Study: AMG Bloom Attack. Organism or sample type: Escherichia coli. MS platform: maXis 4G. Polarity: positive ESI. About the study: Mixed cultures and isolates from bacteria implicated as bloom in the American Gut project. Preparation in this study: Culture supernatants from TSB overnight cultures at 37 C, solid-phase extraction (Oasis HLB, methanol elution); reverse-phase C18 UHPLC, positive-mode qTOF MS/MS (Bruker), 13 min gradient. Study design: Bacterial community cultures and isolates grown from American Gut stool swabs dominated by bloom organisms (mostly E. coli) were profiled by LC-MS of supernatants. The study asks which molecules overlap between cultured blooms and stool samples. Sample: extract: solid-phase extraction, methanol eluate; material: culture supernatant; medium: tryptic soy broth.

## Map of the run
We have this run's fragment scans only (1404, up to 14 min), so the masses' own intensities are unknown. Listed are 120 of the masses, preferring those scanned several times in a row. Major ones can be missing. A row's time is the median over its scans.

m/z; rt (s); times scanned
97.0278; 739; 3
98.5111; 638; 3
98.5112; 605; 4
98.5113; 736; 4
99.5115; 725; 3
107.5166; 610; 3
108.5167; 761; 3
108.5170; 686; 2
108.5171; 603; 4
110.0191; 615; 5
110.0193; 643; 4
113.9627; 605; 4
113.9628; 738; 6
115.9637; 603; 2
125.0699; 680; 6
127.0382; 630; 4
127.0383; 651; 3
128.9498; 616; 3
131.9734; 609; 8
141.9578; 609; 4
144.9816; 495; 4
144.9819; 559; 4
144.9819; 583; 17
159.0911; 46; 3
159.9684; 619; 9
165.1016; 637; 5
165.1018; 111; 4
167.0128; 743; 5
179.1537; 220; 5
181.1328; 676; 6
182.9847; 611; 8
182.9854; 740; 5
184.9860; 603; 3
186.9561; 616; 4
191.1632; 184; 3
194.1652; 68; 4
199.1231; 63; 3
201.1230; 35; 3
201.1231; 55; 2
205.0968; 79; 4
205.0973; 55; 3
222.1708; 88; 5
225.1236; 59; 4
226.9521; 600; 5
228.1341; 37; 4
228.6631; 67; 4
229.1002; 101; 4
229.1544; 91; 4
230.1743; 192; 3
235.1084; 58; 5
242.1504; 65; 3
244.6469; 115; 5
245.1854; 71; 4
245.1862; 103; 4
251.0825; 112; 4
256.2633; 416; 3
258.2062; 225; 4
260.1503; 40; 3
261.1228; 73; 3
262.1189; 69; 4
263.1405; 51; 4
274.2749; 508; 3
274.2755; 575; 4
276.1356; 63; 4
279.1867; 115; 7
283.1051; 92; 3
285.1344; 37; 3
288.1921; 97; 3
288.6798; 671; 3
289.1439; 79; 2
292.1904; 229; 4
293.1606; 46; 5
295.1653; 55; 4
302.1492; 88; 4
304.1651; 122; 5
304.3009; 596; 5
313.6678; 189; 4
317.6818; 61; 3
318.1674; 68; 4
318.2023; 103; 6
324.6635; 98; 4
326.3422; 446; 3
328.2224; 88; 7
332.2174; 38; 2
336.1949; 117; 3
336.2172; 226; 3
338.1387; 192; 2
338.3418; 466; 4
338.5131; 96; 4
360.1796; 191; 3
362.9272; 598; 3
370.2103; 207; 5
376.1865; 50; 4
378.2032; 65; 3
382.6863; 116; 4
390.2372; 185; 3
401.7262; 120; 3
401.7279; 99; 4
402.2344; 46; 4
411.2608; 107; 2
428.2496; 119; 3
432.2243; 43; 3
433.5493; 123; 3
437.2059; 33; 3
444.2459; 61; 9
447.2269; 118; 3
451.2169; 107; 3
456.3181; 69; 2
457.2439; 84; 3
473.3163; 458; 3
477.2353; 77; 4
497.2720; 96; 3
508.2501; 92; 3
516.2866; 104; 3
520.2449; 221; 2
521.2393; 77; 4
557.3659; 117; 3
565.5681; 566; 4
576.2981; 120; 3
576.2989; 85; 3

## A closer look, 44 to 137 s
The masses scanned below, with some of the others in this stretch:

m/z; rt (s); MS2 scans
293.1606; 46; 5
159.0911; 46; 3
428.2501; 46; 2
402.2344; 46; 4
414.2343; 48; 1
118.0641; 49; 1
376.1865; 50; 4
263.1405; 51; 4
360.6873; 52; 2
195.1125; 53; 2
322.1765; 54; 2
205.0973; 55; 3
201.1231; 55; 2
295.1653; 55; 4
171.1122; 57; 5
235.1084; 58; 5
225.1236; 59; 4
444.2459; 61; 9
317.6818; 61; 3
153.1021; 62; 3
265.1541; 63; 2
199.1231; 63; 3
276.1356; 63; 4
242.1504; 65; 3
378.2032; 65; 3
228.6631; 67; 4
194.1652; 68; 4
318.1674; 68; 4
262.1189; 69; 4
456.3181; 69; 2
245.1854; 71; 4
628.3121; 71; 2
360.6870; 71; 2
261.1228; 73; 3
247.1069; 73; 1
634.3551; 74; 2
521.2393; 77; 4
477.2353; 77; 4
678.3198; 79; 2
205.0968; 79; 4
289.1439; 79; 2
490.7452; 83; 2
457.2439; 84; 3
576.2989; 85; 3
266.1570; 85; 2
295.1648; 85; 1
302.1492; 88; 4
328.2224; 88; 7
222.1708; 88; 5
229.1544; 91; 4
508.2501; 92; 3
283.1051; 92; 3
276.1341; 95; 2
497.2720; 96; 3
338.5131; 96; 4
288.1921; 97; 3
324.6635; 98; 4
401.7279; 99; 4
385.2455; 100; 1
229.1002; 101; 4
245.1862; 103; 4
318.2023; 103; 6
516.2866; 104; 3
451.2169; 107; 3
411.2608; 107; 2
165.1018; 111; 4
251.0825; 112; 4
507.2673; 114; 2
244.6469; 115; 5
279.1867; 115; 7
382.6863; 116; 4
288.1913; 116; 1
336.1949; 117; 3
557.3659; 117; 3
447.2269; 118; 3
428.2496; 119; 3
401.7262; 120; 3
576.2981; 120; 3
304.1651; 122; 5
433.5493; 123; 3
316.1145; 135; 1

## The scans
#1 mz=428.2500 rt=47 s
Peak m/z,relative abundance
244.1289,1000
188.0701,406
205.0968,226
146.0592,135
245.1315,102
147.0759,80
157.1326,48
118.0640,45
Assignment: Assigned ions: 244.1289 C10H18N3O4+, 188.0701 C11H10NO2+. Likely formula C19H33N5O6 ([M+H]+, ion C19H34N5O6+). (p = 0.97). Likely class: Polypeptides.
Candidates for C19H33N5O6 [M+H]+, with the chance of each: CC(C)CC(NC(=O)C(C)N)C(=O)N1CCCC1C(=O)NC(CCC(N)=O)C(=O)O (in silico) (0.13); CCC(C)C(NC(=O)C(C)N)C(=O)N1CCCC1C(=O)NC(CCC(N)=O)C(=O)O (in silico) (0.08); not listed (0.79)

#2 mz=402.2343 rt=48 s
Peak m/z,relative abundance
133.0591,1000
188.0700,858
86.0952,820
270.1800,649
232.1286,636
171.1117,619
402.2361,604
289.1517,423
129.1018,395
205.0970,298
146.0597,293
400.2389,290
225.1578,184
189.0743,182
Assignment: Fragments: 270.1800 C13H24N3O3+, 188.0700 C11H10NO2+, 133.0591 C4H9N2O3+, 86.0952 C5H12N+. Likely formula C17H31N5O6 ([M+H]+, ion C17H32N5O6+). (p = 0.97). Likely class: Polypeptides.
Candidates for C17H31N5O6 [M+H]+, with the chance of each: CCC(C)C(N)C(=O)NCC(=O)NC(C(=O)NC(CC(N)=O)C(=O)O)C(C)C (in silico) (0.07); CC(C)CC(N)C(=O)NCC(=O)NC(C(=O)NC(CC(N)=O)C(=O)O)C(C)C (in silico) (0.05); not listed (0.88)

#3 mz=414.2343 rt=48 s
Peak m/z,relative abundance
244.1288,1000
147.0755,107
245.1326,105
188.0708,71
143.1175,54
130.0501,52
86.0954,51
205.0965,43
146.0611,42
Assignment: Likely formula C18H31N5O6 ([M+H]+, ion C18H32N5O6+). (p = 0.97).
Candidates for C18H31N5O6 [M+H]+, with the chance of each: CCC(C)C(NC(=O)CN)C(=O)N1CCCC1C(=O)NC(CCC(N)=O)C(=O)O (in silico) (0.11); CC(C)CC(NC(=O)CN)C(=O)N1CCCC1C(=O)NC(CCC(N)=O)C(=O)O (in silico) (0.05); not listed (0.84)

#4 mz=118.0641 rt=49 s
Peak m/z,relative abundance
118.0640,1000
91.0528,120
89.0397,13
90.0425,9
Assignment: Peaks explained: 91.0528 C7H7+, 89.0397 C7H5+. The ion is C8H8N+. (p = 0.92)

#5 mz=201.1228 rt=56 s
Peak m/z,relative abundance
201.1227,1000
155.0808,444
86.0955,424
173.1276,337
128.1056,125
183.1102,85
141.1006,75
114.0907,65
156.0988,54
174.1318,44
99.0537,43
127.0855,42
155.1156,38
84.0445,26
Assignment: Assigned ions: 183.1102 C9H15N2O2+, 173.1276 C8H17N2O2+, 155.0808 C7H11N2O2+, 141.1006 C7H13N2O+, 128.1056 C7H14NO+, 86.0955 C5H12N+. Likely formula C9H16N2O3 ([M+H]+, ion C9H17N2O3+). (p = 0.98).
Candidates for C9H16N2O3 [M+H]+, with the chance of each: CC(C)CC1N=C(O)C(CO)N=C1O (0.32); Cyclo-(Ile-Ser), CCC(C)C1NC(=O)C(CO)NC1=O (0.15); 1,3-diethyl-6-(hydroxymethyl)piperazine-2,5-dione, CCC1NC(=O)C(CO)N(CC)C1=O (0.06); not listed (0.47)

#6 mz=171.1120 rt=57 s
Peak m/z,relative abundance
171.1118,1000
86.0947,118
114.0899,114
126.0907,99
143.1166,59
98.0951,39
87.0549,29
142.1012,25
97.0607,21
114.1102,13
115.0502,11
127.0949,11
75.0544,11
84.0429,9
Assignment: Peaks explained: 126.0907 C7H12NO+, 114.0899 C6H12NO+, 86.0947 C5H12N+. Likely formula C8H14N2O2 ([M+H]+, ion C8H15N2O2+). (p = 0.98). Likely class: Carboxylic acids and derivatives.
Candidates for C8H14N2O2 [M+H]+, with the chance of each: 3-(2-methylpropyl)piperazine-2,5-dione, CC(C)CC1NC(=O)CNC1=O (0.19); CCC(C)C1NC(=O)CNC1=O (0.15); not listed (0.66)

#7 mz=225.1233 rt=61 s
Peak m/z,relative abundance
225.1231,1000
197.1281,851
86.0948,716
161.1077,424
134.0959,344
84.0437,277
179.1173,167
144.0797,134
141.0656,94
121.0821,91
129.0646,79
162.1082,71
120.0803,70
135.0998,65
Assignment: Peaks explained: 197.1281 C10H17N2O2+, 161.1077 C10H13N2+, 86.0948 C5H12N+. The ion is C11H17N2O3+. (p = 1.00)

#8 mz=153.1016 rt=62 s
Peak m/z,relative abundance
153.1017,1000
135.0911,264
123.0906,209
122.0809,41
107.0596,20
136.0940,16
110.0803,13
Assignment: Fragment formulas: 135.0911 C8H11N2+, 123.0906 C7H11N2+, 107.0596 C6H7N2+. Likely formula C8H12N2O ([M+H]+, ion C8H13N2O+). (p = 0.97)

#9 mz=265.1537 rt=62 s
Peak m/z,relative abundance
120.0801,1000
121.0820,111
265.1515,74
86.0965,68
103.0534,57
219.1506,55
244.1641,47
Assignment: Assigned ions: 120.0801 C8H10N+, 103.0534 C8H7+, 86.0965 C5H12N+. Phenylalanylvaline, CC(C)C(NC(=O)C(N)Cc1ccccc1)C(=O)O or a close isomer (C14H20N2O3, [M+H]+). (p = 0.92)

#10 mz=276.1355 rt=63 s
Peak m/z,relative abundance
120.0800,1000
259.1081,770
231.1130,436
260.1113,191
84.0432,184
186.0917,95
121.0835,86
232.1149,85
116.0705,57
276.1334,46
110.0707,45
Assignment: The ion is C14H18N3O3+. (p = 1.00) Likely class: Carboxylic acids and derivatives.

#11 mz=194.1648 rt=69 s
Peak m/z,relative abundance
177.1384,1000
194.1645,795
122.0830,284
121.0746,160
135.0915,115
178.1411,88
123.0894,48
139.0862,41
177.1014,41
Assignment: Assigned ions: 177.1384 C11H17N2+, 121.0746 C7H9N2+. Likely formula C11H19N3 ([M+H]+, ion C11H20N3+). (p = 0.89)

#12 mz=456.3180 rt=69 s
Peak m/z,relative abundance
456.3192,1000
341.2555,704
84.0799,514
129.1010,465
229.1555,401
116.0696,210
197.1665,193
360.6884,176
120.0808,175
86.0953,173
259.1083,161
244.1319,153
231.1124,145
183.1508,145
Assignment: Fragments: 129.1010 C6H13N2O+, 120.0808 C8H10N+, 116.0696 C5H10NO2+, 84.0799 C5H10N+. Likely formula C22H41N5O5 ([M+H]+, ion C22H42N5O5+). (p = 0.98).
Candidates for C22H41N5O5 [M+H]+, with the chance of each: CC(C)CC(NC(=O)C(NC(=O)C(N)CCCCN)C(C)C)C(=O)N1CCCC1C(=O)O (in silico) (0.09); CCC(C)C(NC(=O)C(NC(=O)C(N)CCCCN)C(C)C)C(=O)N1CCCC1C(=O)O (in silico) (0.03); not listed (0.88)

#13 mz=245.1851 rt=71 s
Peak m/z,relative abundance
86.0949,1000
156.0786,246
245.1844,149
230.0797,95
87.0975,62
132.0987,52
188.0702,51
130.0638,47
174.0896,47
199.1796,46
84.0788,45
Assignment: Neutral losses: CH2O2 (formic acid (or H2O + CO)) to 199.1796. Characteristic ions: 86.0949 leucine/isoleucine immonium. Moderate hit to Leucylleucine, CC(C)CC(N)C(=O)NC(CC(C)C)C(=O)O; C12H24N2O3 as [M+H]+. The formula is firmer than the structure. Alternative with the same formula: H-Leu-Ile-OH (CCC(C)C(NC(=O)C(N)CC(C)C)C(=O)O).

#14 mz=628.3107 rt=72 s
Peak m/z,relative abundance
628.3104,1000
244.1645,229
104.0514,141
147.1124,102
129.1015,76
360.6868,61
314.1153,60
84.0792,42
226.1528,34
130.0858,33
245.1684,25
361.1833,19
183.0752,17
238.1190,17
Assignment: Assigned product ions: 244.1645 C11H22N3O3+, 226.1528 C11H20N3O2+, 147.1124 C6H15N2O2+, 129.1015 C6H13N2O+, 104.0514 C4H10NS+, 84.0792 C5H10N+. Likely formula C27H45N7O8S ([M+H]+, ion C27H46N7O8S+). (p = 0.94).
Candidates for C27H45N7O8S [M+H]+, with the chance of each: CSCCC(NC(=O)C(C)NC(=O)C1CCC(=O)N1)C(=O)NC(C)C(=O)N1CCCC1C(=O)NC(CCCCN)C(=O)O (in silico) (0.20); not listed (0.80)

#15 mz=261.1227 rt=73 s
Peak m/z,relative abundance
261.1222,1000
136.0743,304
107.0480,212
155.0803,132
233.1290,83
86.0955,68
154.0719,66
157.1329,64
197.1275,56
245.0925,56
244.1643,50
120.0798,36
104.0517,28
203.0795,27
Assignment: Peaks explained: 155.0803 C7H11N2O2+, 136.0743 C8H10NO+, 107.0480 C7H7O+. The ion is C14H17N2O3+. May be an in-source fragment. (p = 1.00)

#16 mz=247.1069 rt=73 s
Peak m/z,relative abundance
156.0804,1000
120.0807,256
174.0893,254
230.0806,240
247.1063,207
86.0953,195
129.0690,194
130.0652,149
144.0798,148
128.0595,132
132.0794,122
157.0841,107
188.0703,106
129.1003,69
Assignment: Peaks explained: 174.0893 C11H12NO+, 156.0804 C11H10N+, 120.0807 C8H10N+. The ion is C13H15N2O3+. (p = 1.00)

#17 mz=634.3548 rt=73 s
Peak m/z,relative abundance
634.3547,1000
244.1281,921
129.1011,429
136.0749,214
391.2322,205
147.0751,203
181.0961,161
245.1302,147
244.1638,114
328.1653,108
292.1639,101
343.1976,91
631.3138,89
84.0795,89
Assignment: Fragments: 292.1639 C15H22N3O3+, 244.1638 C11H22N3O3+, 181.0961 C9H13N2O2+, 147.0751 C5H11N2O3+, 136.0749 C8H10NO+, 129.1011 C6H13N2O+. Likely formula C30H47N7O8 ([M+H]+, ion C30H48N7O8+). (p = 0.99).
Candidates for C30H47N7O8 [M+H]+, with the chance of each: CC(C)C(NC(=O)C(CCCCN)NC(=O)C(N)Cc1ccc(O)cc1)C(=O)N1CCCC1C(=O)NC(CCC(N)=O)C(=O)O (in silico) (0.12); CC(C)C(NC(=O)C(Cc1ccc(O)cc1)NC(=O)C(N)CCCCN)C(=O)N1CCCC1C(=O)NC(CCC(N)=O)C(=O)O (in silico) (0.03); not listed (0.85)

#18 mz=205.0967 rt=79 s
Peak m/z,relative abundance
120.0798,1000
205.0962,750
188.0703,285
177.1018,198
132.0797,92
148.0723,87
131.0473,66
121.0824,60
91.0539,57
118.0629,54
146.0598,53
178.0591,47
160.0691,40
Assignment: Fragments: 188.0703 C11H10NO2+, 177.1018 C10H13N2O+, 120.0798 C8H10N+. The ion is C11H13N2O2+. (p = 1.00).
Candidates for C11H12N2O2 [M+H]+, with the chance of each: O=C1CNC(=O)C(Cc2ccccc2)N1 (0.25); not listed (0.75)

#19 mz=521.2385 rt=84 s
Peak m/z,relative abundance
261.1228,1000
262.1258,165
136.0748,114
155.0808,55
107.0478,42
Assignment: Assigned ions: 261.1228 C14H17N2O3+, 155.0808 C7H11N2O2+, 136.0748 C8H10NO+, 107.0478 C7H7O+. The ion is C28H33N4O6+. (p = 1.00)

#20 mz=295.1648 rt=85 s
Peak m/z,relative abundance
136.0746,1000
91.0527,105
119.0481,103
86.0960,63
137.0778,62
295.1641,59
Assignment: Characteristic ions: 136.0746 tyrosine immonium, 91.0527 benzyl/tropylium, 86.0960 leucine/isoleucine immonium. Putatively H-Tyr-Leu-OH (C15H22N2O4, [M+H]+): CC(C)CC(NC(=O)C(N)Cc1ccc(O)cc1)C(=O)O Ambiguous: H-Tyr-Ile-OH (CCC(C)C(NC(=O)C(N)Cc1ccc(O)cc1)C(=O)O) fits too.

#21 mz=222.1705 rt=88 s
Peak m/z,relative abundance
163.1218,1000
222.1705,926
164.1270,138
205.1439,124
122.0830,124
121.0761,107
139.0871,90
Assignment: Fragments: 205.1439 C11H17N4+, 163.1218 C10H15N2+, 121.0761 C7H9N2+. Likely formula C11H19N5 ([M+H]+, ion C11H20N5+). (p = 0.99) Likely class: Diazines.

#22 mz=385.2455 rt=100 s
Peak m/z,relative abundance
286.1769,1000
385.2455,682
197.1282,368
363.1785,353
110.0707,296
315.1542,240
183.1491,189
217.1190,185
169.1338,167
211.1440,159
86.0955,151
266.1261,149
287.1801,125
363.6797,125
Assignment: Assigned product ions: 217.1190 C9H17N2O4+, 197.1282 C10H17N2O2+, 183.1491 C10H19N2O+, 110.0707 C5H8N3+. Likely formula C18H32N4O5 ([M+H]+, ion C18H33N4O5+). (p = 0.96).
Candidates for C18H32N4O5 [M+H]+, with the chance of each: CC(C)CC(NC(=O)C1CCCN1C(=O)C(N)C(C)C)C(=O)NCC(=O)O (in silico) (0.15); CCC(C)C(NC(=O)C1CCCN1C(=O)C(N)C(C)C)C(=O)NCC(=O)O (in silico) (0.04); not listed (0.81)

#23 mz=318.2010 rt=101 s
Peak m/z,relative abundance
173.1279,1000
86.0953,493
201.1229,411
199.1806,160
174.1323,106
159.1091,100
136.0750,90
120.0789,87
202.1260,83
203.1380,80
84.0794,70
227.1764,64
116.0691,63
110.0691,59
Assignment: Fragments: 201.1229 C9H17N2O3+, 199.1806 C11H23N2O+, 173.1279 C8H17N2O2+, 86.0953 C5H12N+. Likely formula C14H27N3O5 ([M+H]+, ion C14H28N3O5+). (p = 0.96). Likely class: Carboxylic acids and derivatives.
Candidates for C14H27N3O5 [M+H]+, with the chance of each: Ser-Leu-Val, CC(C)CC(NC(=O)C(N)CO)C(=O)NC(C(=O)O)C(C)C (0.19); Ser-Ile-Val, CCC(C)C(NC(=O)C(N)CO)C(=O)NC(C(=O)O)C(C)C (0.11); not listed (0.70)

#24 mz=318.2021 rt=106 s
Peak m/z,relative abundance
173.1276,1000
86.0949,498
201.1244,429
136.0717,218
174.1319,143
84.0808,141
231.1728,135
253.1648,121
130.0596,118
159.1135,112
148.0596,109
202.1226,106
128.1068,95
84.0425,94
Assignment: Fragments: 173.1276 C8H17N2O2+, 159.1135 C7H15N2O2+, 136.0717 C3H10N3O3+, 130.0596 C4H8N3O2+, 86.0949 C5H12N+, 84.0808 C5H10N+. Likely formula C14H27N3O5 ([M+H]+, ion C14H28N3O5+). (p = 0.95).
Candidates for C14H27N3O5 [M+H]+, with the chance of each: Ser-Leu-Val, CC(C)CC(NC(=O)C(N)CO)C(=O)NC(C(=O)O)C(C)C (0.19); Ser-Ile-Val, CCC(C)C(NC(=O)C(N)CO)C(=O)NC(C(=O)O)C(C)C (0.11); not listed (0.70)

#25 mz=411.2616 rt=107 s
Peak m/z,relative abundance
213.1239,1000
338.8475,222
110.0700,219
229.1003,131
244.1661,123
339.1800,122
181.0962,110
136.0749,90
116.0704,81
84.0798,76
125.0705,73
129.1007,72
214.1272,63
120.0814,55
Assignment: Fragment formulas: 213.1239 C10H17N2O3+, 181.0962 C9H13N2O2+, 136.0749 C8H10NO+, 110.0700 C5H8N3+. Likely formula C20H34N4O5 ([M+H]+, ion C20H35N4O5+). (p = 0.93).
Candidates for C20H34N4O5 [M+H]+, with the chance of each: CC(C)C(N)C(=O)NC(C(=O)N1CCCC1C(=O)N1CCCC1C(=O)O)C(C)C (0.20); not listed (0.80)

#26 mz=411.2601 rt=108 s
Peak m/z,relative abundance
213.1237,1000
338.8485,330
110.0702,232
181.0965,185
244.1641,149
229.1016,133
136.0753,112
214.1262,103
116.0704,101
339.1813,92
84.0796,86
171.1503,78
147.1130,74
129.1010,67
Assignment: Assigned ions: 213.1237 C10H17N2O3+, 110.0702 C5H8N3+. Likely formula C20H34N4O5 ([M+H]+, ion C20H35N4O5+). (p = 0.93).
Candidates for C20H34N4O5 [M+H]+, with the chance of each: CC(C)C(N)C(=O)NC(C(=O)N1CCCC1C(=O)N1CCCC1C(=O)O)C(C)C (0.20); not listed (0.80)

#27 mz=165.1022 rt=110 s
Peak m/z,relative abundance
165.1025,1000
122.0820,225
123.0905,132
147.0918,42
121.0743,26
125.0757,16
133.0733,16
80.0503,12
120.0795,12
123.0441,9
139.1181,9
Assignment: Assigned product ions: 147.0918 C9H11N2+, 123.0905 C7H11N2+. Likely formula C9H12N2O ([M+H]+, ion C9H13N2O+). (p = 0.97)

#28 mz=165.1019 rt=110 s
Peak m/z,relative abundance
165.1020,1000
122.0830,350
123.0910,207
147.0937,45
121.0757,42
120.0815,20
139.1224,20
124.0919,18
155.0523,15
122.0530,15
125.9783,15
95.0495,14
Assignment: Likely formula C9H12N2O ([M+H]+, ion C9H13N2O+). (p = 0.98)

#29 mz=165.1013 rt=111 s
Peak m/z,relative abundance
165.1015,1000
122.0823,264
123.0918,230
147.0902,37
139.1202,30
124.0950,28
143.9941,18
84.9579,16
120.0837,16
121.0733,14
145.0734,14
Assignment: Fragment formulas: 147.0902 C9H11N2+, 123.0918 C7H11N2+. Likely formula C9H12N2O ([M+H]+, ion C9H13N2O+). (p = 0.98)

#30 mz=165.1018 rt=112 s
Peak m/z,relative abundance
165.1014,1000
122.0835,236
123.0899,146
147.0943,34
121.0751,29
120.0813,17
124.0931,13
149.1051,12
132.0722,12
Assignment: Assigned product ions: 123.0899 C7H11N2+, 121.0751 C7H9N2+. Likely formula C9H12N2O ([M+H]+, ion C9H13N2O+). (p = 0.98)

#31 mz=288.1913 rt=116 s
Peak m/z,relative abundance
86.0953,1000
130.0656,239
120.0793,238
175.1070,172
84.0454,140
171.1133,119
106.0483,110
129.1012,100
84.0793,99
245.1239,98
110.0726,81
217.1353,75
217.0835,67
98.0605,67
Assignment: Fragment formulas: 130.0656 C9H8N+, 120.0793 C8H10N+, 86.0953 C5H12N+. Likely formula C13H25N3O4 ([M+H]+, ion C13H26N3O4+). (p = 0.95).
Candidates for C13H25N3O4 [M+H]+, with the chance of each: Ile-Gly-Val, CCC(C)C(N)C(=O)NCC(=O)NC(C(=O)O)C(C)C (0.14); Leu-Gly-Val, CC(C)CC(N)C(=O)NCC(=O)NC(C(=O)O)C(C)C (0.13); not listed (0.73)

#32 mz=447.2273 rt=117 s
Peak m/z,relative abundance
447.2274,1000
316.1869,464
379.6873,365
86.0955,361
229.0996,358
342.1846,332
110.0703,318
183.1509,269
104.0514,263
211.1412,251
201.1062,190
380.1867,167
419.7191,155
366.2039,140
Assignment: Fragments: 342.1846 C16H28N3O3S+, 316.1869 C14H26N3O5+, 110.0703 C5H8N3+, 86.0955 C5H12N+. Likely formula C19H34N4O6S ([M+H]+, ion C19H35N4O6S+). (p = 0.97).
Candidates for C19H34N4O6S [M+H]+, with the chance of each: CSCCC(N)C(=O)N1CCCC1C(=O)NC(CC(C)C)C(=O)NC(CO)C(=O)O (in silico) (0.08); CCC(C)C(NC(=O)C1CCCN1C(=O)C(N)CCSC)C(=O)NC(CO)C(=O)O (in silico) (0.07); not listed (0.85)

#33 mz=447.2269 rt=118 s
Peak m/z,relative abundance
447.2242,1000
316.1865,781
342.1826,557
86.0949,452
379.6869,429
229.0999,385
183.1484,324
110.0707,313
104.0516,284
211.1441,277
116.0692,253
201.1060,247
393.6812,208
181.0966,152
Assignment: Fragment formulas: 316.1865 C14H26N3O5+, 183.1484 C10H19N2O+, 86.0949 C5H12N+. Likely formula C19H34N4O6S ([M+H]+, ion C19H35N4O6S+). (p = 0.97).
Candidates for C19H34N4O6S [M+H]+, with the chance of each: CSCCC(N)C(=O)N1CCCC1C(=O)NC(CC(C)C)C(=O)NC(CO)C(=O)O (in silico) (0.08); CCC(C)C(NC(=O)C1CCCN1C(=O)C(N)CCSC)C(=O)NC(CO)C(=O)O (in silico) (0.07); not listed (0.85)

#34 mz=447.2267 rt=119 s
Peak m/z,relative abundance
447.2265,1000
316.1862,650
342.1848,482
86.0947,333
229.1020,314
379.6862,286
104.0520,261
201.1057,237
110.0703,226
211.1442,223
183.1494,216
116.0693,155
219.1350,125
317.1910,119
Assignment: Fragments: 342.1848 C16H28N3O3S+, 316.1862 C14H26N3O5+. Likely formula C19H34N4O6S ([M+H]+, ion C19H35N4O6S+). (p = 0.98).
Candidates for C19H34N4O6S [M+H]+, with the chance of each: CSCCC(N)C(=O)N1CCCC1C(=O)NC(CC(C)C)C(=O)NC(CO)C(=O)O (in silico) (0.08); CCC(C)C(NC(=O)C1CCCN1C(=O)C(N)CCSC)C(=O)NC(CO)C(=O)O (in silico) (0.07); not listed (0.85)

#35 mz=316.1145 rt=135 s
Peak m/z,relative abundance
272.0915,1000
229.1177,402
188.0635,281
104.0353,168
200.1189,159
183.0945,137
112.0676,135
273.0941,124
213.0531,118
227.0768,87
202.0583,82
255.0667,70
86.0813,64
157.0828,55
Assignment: Formula: undetermined. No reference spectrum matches.

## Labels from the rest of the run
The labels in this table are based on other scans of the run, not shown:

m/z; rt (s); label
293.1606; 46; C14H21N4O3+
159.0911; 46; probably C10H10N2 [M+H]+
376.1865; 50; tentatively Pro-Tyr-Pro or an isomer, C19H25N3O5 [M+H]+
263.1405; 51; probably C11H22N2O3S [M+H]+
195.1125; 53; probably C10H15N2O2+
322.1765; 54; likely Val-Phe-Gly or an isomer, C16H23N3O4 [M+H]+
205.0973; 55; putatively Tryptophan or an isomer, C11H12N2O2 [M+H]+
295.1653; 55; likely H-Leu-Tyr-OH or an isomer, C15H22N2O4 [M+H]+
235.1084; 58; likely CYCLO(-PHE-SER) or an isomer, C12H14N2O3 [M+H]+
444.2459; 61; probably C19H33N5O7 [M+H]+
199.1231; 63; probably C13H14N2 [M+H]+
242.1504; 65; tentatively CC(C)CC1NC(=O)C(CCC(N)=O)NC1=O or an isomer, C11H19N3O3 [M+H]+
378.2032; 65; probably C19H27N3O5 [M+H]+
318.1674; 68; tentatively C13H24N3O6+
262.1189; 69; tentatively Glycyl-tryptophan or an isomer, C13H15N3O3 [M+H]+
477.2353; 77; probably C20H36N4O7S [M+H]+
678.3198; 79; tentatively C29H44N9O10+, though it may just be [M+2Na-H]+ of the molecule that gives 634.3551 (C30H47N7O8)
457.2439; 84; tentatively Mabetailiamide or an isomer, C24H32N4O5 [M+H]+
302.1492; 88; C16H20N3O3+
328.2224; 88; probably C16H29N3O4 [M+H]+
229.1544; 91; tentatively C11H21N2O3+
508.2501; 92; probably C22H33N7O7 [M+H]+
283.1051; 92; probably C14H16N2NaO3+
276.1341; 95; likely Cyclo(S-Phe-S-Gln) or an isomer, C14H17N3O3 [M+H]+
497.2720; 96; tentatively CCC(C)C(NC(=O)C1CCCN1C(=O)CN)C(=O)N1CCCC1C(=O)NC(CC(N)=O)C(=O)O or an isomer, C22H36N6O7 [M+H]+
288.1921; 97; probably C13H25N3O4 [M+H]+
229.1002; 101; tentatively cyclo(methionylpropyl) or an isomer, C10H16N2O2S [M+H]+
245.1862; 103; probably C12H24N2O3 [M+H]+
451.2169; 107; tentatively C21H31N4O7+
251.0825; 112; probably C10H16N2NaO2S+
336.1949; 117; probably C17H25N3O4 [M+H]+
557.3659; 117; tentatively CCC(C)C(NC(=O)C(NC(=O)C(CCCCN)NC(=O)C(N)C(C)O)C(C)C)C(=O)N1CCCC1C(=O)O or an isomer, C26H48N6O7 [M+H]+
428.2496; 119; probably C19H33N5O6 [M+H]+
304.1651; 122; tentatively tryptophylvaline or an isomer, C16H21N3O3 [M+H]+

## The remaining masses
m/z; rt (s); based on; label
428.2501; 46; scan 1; probably C19H33N5O6 [M+H]+
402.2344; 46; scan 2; probably C17H31N5O6 [M+H]+
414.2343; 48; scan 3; probably C18H31N5O6 [M+H]+
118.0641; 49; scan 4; C8H8N+
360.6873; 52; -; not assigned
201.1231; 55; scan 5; probably C9H16N2O3 [M+H]+
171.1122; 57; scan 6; probably C8H14N2O2 [M+H]+
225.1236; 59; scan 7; C11H17N2O3+
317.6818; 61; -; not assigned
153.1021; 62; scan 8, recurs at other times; probably C8H12N2O [M+H]+ (perhaps background, or a peak's tail)
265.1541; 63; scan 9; Phenylalanylvaline or an isomer, C14H20N2O3 [M+H]+
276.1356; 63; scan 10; C14H18N3O3+
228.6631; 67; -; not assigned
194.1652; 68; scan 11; probably C11H19N3 [M+H]+
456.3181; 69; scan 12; probably C22H41N5O5 [M+H]+
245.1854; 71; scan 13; tentatively Leucylleucine or an isomer, C12H24N2O3 [M+H]+
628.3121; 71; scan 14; probably C27H45N7O8S [M+H]+
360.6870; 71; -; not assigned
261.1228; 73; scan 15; C14H17N2O3+
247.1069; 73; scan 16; C13H15N2O3+
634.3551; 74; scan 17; probably C30H47N7O8 [M+H]+
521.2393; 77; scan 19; C28H33N4O6+
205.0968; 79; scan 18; C11H13N2O2+
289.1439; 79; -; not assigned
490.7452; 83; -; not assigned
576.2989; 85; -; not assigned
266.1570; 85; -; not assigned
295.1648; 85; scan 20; putatively H-Tyr-Leu-OH or an isomer, C15H22N2O4 [M+H]+
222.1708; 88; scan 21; probably C11H19N5 [M+H]+
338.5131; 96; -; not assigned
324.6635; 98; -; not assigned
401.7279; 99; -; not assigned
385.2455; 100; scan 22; probably C18H32N4O5 [M+H]+
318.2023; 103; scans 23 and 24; probably C14H27N3O5 [M+H]+
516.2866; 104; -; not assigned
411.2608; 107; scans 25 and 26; probably C20H34N4O5 [M+H]+
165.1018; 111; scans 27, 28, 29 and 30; probably C9H12N2O [M+H]+
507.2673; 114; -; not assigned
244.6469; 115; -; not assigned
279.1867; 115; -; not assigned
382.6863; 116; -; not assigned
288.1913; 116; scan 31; probably C13H25N3O4 [M+H]+
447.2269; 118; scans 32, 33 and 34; probably C19H34N4O6S [M+H]+
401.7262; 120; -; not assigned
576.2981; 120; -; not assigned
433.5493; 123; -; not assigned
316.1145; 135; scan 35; not assigned